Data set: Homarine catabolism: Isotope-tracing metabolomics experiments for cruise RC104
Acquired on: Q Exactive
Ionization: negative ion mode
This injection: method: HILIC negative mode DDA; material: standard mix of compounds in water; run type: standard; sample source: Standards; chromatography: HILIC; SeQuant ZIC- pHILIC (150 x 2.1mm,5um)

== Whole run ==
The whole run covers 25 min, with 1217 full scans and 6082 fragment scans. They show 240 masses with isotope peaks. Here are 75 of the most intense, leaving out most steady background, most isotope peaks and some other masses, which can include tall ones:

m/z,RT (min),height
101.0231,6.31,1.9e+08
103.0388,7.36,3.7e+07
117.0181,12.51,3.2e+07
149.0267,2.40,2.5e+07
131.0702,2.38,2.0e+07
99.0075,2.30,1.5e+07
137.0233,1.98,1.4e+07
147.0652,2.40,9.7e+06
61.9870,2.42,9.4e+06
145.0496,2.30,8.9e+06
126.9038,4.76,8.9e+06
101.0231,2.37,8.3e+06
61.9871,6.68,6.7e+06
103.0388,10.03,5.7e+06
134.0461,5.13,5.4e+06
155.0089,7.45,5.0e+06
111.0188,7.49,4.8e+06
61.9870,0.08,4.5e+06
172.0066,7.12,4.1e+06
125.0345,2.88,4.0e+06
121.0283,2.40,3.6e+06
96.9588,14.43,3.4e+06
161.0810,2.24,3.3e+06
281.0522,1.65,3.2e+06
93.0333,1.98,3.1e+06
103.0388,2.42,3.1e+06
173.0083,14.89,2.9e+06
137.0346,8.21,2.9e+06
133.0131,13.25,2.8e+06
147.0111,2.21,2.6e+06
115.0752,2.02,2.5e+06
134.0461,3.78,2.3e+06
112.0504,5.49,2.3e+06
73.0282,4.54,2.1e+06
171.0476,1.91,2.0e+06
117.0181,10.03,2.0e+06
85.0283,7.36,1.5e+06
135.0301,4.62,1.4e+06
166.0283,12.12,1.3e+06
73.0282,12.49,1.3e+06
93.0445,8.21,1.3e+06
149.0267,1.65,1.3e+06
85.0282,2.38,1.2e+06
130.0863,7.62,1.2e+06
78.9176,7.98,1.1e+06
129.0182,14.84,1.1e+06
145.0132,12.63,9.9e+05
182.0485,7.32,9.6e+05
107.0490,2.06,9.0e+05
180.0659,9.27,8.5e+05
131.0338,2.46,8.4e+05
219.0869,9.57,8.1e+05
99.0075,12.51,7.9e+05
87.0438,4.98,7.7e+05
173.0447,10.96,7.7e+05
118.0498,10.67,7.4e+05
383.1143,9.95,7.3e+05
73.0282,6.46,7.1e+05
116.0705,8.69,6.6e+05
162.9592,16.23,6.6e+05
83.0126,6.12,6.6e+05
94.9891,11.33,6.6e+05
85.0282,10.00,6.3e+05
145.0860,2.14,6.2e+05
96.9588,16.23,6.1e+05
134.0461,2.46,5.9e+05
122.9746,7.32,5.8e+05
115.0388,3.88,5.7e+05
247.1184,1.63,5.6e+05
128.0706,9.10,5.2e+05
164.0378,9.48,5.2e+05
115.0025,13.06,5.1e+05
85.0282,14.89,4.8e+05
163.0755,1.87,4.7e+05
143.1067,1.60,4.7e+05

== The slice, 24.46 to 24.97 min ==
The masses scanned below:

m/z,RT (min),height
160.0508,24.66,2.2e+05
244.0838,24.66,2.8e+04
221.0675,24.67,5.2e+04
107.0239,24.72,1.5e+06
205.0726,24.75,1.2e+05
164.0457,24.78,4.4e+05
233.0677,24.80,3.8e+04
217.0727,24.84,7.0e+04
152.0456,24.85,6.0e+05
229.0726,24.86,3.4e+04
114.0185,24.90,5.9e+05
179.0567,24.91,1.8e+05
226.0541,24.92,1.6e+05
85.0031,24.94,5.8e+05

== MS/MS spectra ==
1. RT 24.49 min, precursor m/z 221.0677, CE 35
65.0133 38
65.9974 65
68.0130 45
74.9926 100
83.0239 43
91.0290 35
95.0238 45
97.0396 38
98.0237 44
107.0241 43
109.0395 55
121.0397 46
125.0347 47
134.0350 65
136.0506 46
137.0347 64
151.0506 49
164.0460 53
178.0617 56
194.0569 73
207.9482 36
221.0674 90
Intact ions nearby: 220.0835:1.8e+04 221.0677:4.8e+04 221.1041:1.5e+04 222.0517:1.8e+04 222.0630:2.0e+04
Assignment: Neutral losses: HNCO to 178.0617. Fragments with one fitting formula: 98.0237 C4H4NO2-, 97.0396 C4H5N2O-, 83.0239 C3H3N2O-, 68.0130 C3H2NO-.

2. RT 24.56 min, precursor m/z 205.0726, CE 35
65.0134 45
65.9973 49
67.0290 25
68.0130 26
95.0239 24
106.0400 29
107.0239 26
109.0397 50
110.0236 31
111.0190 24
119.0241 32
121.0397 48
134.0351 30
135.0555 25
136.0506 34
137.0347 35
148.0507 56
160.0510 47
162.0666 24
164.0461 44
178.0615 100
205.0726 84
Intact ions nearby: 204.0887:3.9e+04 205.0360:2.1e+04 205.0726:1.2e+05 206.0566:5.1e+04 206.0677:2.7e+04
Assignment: Tentative composition C9H9N4O2-. This ion alone may not settle the call. Confidence 0.66.
Assigned peaks:
m/z 205.0726 C9H9N4O2- precursor
m/z 178.0615 C8H8N3O2-
m/z 164.0461 C7H6N3O2-
m/z 162.0666 C8H8N3O-
m/z 160.0510 C8H6N3O-
m/z 148.0507 C7H6N3O-
m/z 137.0347 C6H5N2O2-
m/z 136.0506 C6H6N3O-
m/z 135.0555 C7H7N2O-
m/z 134.0351 C6H4N3O-
m/z 121.0397 C6H5N2O-
m/z 111.0190 C4H3N2O2-
m/z 110.0236 C5H4NO2-
m/z 109.0397 C5H5N2O-
m/z 107.0239 C5H3N2O-
m/z 106.0400 C5H4N3-
m/z 95.0239 C4H3N2O-
m/z 68.0130 C3H2NO-
m/z 67.0290 C3H3N2-
m/z 65.9973 C3NO-
m/z 65.0134 C3HN2-

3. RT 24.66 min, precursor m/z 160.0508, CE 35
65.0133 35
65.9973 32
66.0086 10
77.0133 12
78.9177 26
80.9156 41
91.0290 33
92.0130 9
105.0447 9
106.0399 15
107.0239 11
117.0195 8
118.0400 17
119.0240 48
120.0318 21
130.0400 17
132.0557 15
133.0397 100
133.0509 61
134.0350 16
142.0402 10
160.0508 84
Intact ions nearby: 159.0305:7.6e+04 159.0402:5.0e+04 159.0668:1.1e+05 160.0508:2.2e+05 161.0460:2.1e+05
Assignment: Tentative composition C8H6N3O-. May be an in-source fragment. Confidence 0.82.
Assigned peaks:
m/z 160.0508 C8H6N3O- precursor
m/z 134.0350 C6H4N3O-
m/z 133.0397 C7H5N2O-
m/z 132.0557 C7H6N3-
m/z 130.0400 C7H4N3-
m/z 118.0400 C6H4N3-
m/z 107.0239 C5H3N2O-
m/z 106.0399 C5H4N3-
m/z 105.0447 C6H5N2-
m/z 91.0290 C5H3N2-
m/z 77.0133 C4HN2-
m/z 65.9973 C3NO-
m/z 65.0133 C3HN2-

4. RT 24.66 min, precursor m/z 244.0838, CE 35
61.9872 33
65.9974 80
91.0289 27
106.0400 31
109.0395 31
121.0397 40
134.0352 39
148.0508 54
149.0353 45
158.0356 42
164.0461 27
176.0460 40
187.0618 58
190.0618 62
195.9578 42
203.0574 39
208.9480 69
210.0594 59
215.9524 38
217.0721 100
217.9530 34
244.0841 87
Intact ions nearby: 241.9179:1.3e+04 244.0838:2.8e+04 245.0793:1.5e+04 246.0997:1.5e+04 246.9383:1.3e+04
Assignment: Tentative composition C11H10N5O2-. Confidence 0.66.
Assigned peaks:
m/z 244.0841 C11H10N5O2- precursor
m/z 217.0721 C10H9N4O2-
m/z 190.0618 C9H8N3O2-
m/z 187.0618 C9H7N4O-
m/z 176.0460 C8H6N3O2-
m/z 164.0461 C7H6N3O2-
m/z 149.0353 C7H5N2O2-
m/z 148.0508 C7H6N3O-
m/z 134.0352 C6H4N3O-
m/z 121.0397 C6H5N2O-
m/z 109.0395 C5H5N2O-
m/z 106.0400 C5H4N3-
m/z 91.0289 C5H3N2-
m/z 65.9974 C3NO-

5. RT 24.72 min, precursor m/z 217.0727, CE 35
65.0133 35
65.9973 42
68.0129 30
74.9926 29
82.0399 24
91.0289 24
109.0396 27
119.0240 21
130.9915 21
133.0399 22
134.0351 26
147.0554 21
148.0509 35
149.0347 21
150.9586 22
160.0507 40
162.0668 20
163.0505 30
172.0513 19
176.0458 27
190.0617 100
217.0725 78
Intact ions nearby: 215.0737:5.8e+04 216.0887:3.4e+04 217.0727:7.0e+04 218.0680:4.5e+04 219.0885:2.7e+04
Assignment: Tentative composition C10H9N4O2-. May be an in-source fragment. Confidence 0.86.
Assigned peaks:
m/z 217.0725 C10H9N4O2- precursor
m/z 190.0617 C9H8N3O2-
m/z 176.0458 C8H6N3O2-
m/z 172.0513 C9H6N3O-
m/z 163.0505 C8H7N2O2-
m/z 162.0668 C8H8N3O-
m/z 160.0507 C8H6N3O-
m/z 149.0347 C7H5N2O2-
m/z 148.0509 C7H6N3O-
m/z 147.0554 C8H7N2O-
m/z 134.0351 C6H4N3O-
m/z 133.0399 C7H5N2O-
m/z 109.0396 C5H5N2O-
m/z 91.0289 C5H3N2-
m/z 82.0399 C3H4N3-
m/z 68.0129 C3H2NO-
m/z 65.9973 C3NO-
m/z 65.0133 C3HN2-

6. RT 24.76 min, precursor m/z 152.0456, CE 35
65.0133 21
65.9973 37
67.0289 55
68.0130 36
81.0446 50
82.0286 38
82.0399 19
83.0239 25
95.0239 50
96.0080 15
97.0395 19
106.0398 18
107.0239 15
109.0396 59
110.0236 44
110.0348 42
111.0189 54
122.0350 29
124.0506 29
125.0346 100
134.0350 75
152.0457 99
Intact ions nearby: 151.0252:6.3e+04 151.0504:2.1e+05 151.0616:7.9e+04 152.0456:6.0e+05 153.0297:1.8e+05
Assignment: Tentative composition C6H6N3O2-. Confidence 0.77.
Assigned peaks:
m/z 152.0457 C6H6N3O2- precursor
m/z 134.0350 C6H4N3O-
m/z 125.0346 C5H5N2O2-
m/z 124.0506 C5H6N3O-
m/z 122.0350 C5H4N3O-
m/z 111.0189 C4H3N2O2-
m/z 110.0348 C4H4N3O-
m/z 110.0236 C5H4NO2-
m/z 109.0396 C5H5N2O-
m/z 107.0239 C5H3N2O-
m/z 106.0398 C5H4N3-
m/z 97.0395 C4H5N2O-
m/z 96.0080 C4H2NO2-
m/z 95.0239 C4H3N2O-
m/z 83.0239 C3H3N2O-
m/z 82.0399 C3H4N3-
m/z 82.0286 C4H4NO-
m/z 81.0446 C4H5N2-
m/z 68.0130 C3H2NO-
m/z 67.0289 C3H3N2-
m/z 65.9973 C3NO-
m/z 65.0133 C3HN2-

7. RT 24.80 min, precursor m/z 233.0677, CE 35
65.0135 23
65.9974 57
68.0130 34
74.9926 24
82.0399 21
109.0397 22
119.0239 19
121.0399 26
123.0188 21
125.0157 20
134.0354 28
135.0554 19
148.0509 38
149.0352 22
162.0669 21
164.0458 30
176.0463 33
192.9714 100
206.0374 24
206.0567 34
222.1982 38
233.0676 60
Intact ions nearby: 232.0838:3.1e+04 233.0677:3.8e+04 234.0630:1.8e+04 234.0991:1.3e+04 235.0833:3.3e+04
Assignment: Tentative composition C10H9N4O3-. Confidence 0.53.
Assigned peaks:
m/z 233.0676 C10H9N4O3- precursor
m/z 206.0567 C9H8N3O3-
m/z 164.0458 C7H6N3O2-
m/z 162.0669 C8H8N3O-
m/z 149.0352 C7H5N2O2-
m/z 148.0509 C7H6N3O-
m/z 135.0554 C7H7N2O-
m/z 134.0354 C6H4N3O-
m/z 123.0188 C5H3N2O2-
m/z 121.0399 C6H5N2O-
m/z 109.0397 C5H5N2O-
m/z 82.0399 C3H4N3-
m/z 68.0130 C3H2NO-
m/z 65.9974 C3NO-
m/z 65.0135 C3HN2-

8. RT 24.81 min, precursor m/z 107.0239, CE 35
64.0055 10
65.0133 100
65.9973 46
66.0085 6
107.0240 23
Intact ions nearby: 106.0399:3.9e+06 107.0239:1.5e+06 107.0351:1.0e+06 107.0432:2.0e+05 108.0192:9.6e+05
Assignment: The ion is C5H3N2O-. Confidence 1.00.
Assigned peaks:
m/z 107.0240 C5H3N2O- precursor
m/z 65.9973 C3NO-
m/z 65.0133 C3HN2-

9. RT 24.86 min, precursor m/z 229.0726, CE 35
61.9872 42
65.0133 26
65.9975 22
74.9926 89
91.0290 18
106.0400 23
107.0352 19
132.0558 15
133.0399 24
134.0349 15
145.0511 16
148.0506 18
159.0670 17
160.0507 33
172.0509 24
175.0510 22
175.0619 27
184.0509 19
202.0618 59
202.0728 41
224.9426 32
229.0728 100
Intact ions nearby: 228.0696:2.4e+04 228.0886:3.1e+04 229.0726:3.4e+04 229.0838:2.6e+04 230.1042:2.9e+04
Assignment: Neutral losses: CH3NO to 184.0509.

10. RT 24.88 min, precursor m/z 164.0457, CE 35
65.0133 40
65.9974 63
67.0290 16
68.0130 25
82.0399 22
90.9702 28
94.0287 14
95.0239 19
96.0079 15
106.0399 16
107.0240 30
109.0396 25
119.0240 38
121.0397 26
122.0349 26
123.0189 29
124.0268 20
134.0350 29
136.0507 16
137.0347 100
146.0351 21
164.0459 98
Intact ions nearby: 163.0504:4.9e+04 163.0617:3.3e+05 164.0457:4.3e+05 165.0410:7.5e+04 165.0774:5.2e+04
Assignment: Precursor ion composition C7H6N3O2-; no structure assigned.
Assigned peaks:
m/z 164.0459 C7H6N3O2- precursor
m/z 146.0351 C7H4N3O-
m/z 137.0347 C6H5N2O2-
m/z 136.0507 C6H6N3O-
m/z 134.0350 C6H4N3O-
m/z 123.0189 C5H3N2O2-
m/z 122.0349 C5H4N3O-
m/z 121.0397 C6H5N2O-
m/z 109.0396 C5H5N2O-
m/z 107.0240 C5H3N2O-
m/z 106.0399 C5H4N3-
m/z 96.0079 C4H2NO2-
m/z 95.0239 C4H3N2O-
m/z 94.0287 C5H4NO-
m/z 82.0399 C3H4N3-
m/z 68.0130 C3H2NO-
m/z 67.0290 C3H3N2-
m/z 65.9974 C3NO-
m/z 65.0133 C3HN2-

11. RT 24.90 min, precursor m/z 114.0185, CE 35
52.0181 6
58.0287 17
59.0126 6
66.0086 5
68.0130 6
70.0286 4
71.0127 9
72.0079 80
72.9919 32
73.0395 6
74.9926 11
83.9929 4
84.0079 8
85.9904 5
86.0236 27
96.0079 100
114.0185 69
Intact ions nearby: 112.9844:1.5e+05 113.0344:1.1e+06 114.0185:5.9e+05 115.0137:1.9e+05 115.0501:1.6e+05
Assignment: The ion is C4H4NO3-. Confidence 0.92.
Assigned peaks:
m/z 114.0185 C4H4NO3- precursor
m/z 96.0079 C4H2NO2-
m/z 86.0236 C3H4NO2-
m/z 84.0079 C3H2NO2-
m/z 72.9919 C2HO3-
m/z 72.0079 C2H2NO2-
m/z 71.0127 C3H3O2-
m/z 70.0286 C3H4NO-
m/z 68.0130 C3H2NO-
m/z 59.0126 C2H3O2-
m/z 58.0287 C2H4NO-
m/z 52.0181 C3H2N-

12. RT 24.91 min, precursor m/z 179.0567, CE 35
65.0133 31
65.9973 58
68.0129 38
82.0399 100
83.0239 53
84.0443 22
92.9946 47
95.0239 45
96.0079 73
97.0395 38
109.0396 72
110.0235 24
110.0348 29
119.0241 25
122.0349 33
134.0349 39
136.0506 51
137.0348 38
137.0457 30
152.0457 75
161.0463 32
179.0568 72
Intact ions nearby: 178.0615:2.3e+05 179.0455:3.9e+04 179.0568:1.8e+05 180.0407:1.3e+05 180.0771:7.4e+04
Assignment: Neutral losses: HCN to 152.0457, C2H2O to 137.0457, HNCO to 136.0506, CH3NO to 134.0349. Tentative formulas, best first: C7H7N4O2- 0.60. Assuming C7H7N4O2-: fragments: 161.0463 C7H5N4O-, 152.0457 C6H6N3O2-, 137.0457 C5H5N4O-, 137.0348 C6H5N2O2-, 136.0506 C6H6N3O-, 134.0349 C6H4N3O-, 122.0349 C5H4N3O-, 110.0348 C4H4N3O-, 110.0235 C5H4NO2-, 109.0396 C5H5N2O-, 97.0395 C4H5N2O-, 96.0079 C4H2NO2-, 95.0239 C4H3N2O-, 83.0239 C3H3N2O-, 82.0399 C3H4N3-, 68.0129 C3H2NO-, 65.9973 C3NO-, 65.0133 C3HN2-.

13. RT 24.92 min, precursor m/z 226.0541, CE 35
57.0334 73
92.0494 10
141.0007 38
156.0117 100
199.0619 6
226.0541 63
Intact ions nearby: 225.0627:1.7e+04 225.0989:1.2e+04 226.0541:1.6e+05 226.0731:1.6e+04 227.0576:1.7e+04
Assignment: [M-H]- of C10H13NO3S; best candidate, uncertain: N-(3-oxobutyl)benzenesulfonamide, CC(=O)CCNS(=O)(=O)c1ccccc1. Confidence 0.54. Likely class: Benzene and substituted derivatives.
Structure candidates for C10H13NO3S [M-H]-, most likely first:
N-(3-oxobutyl)benzenesulfonamide, CC(=O)CCNS(=O)(=O)c1ccccc1: 0.54
CC(C=O)CNS(=O)(=O)c1ccccc1 (in silico): 0.03
not listed: 0.43
Assigned peaks:
m/z 226.0541 C10H12NO3S- precursor
m/z 156.0117 C6H6NO2S-
m/z 141.0007 C6H5O2S-
m/z 92.0494 C6H6N-
m/z 57.0334 C3H5O-

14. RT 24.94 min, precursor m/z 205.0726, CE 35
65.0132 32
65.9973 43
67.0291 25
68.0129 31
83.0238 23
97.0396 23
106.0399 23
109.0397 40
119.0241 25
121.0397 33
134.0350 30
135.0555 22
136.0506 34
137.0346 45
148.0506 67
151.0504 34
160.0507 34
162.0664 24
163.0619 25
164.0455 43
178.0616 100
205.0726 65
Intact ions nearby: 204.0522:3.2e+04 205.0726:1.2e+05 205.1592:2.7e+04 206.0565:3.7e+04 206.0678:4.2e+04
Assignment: Tentative composition C9H9N4O2-. This ion alone may not settle the call. Confidence 0.61.
Assigned peaks:
m/z 205.0726 C9H9N4O2- precursor
m/z 178.0616 C8H8N3O2-
m/z 164.0455 C7H6N3O2-
m/z 163.0619 C7H7N4O-
m/z 162.0664 C8H8N3O-
m/z 160.0507 C8H6N3O-
m/z 151.0504 C7H7N2O2-
m/z 148.0506 C7H6N3O-
m/z 137.0346 C6H5N2O2-
m/z 136.0506 C6H6N3O-
m/z 135.0555 C7H7N2O-
m/z 134.0350 C6H4N3O-
m/z 121.0397 C6H5N2O-
m/z 109.0397 C5H5N2O-
m/z 106.0399 C5H4N3-
m/z 97.0396 C4H5N2O-
m/z 83.0238 C3H3N2O-
m/z 68.0129 C3H2NO-
m/z 67.0291 C3H3N2-
m/z 65.9973 C3NO-
m/z 65.0132 C3HN2-

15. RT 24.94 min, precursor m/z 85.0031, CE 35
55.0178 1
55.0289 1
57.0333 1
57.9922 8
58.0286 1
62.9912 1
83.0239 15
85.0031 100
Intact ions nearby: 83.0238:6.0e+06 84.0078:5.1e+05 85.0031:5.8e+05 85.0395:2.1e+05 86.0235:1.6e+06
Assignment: Neutral losses: HCN to 57.9922.

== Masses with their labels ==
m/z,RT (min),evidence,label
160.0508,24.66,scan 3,tentatively C8H6N3O-
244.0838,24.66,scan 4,tentatively C11H10N5O2-
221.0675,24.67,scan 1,unknown
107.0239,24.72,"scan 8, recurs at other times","C5H3N2O- (perhaps background, or a peak's tail)"
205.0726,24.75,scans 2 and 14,tentatively C9H9N4O2-
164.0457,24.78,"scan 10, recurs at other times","C7H6N3O2- (perhaps background, or a peak's tail)"
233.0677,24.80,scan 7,tentatively C10H9N4O3-
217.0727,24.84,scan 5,tentatively C10H9N4O2-
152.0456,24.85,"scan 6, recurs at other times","tentatively C6H6N3O2- (perhaps background, or a peak's tail)"
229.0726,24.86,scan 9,unknown
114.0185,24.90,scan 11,C4H4NO3-
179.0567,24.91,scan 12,unknown
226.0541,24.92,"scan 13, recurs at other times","tentatively N-(3-oxobutyl)benzenesulfonamide, C10H13NO3S [M-H]- (perhaps background, or a peak's tail)"
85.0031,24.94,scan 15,unknown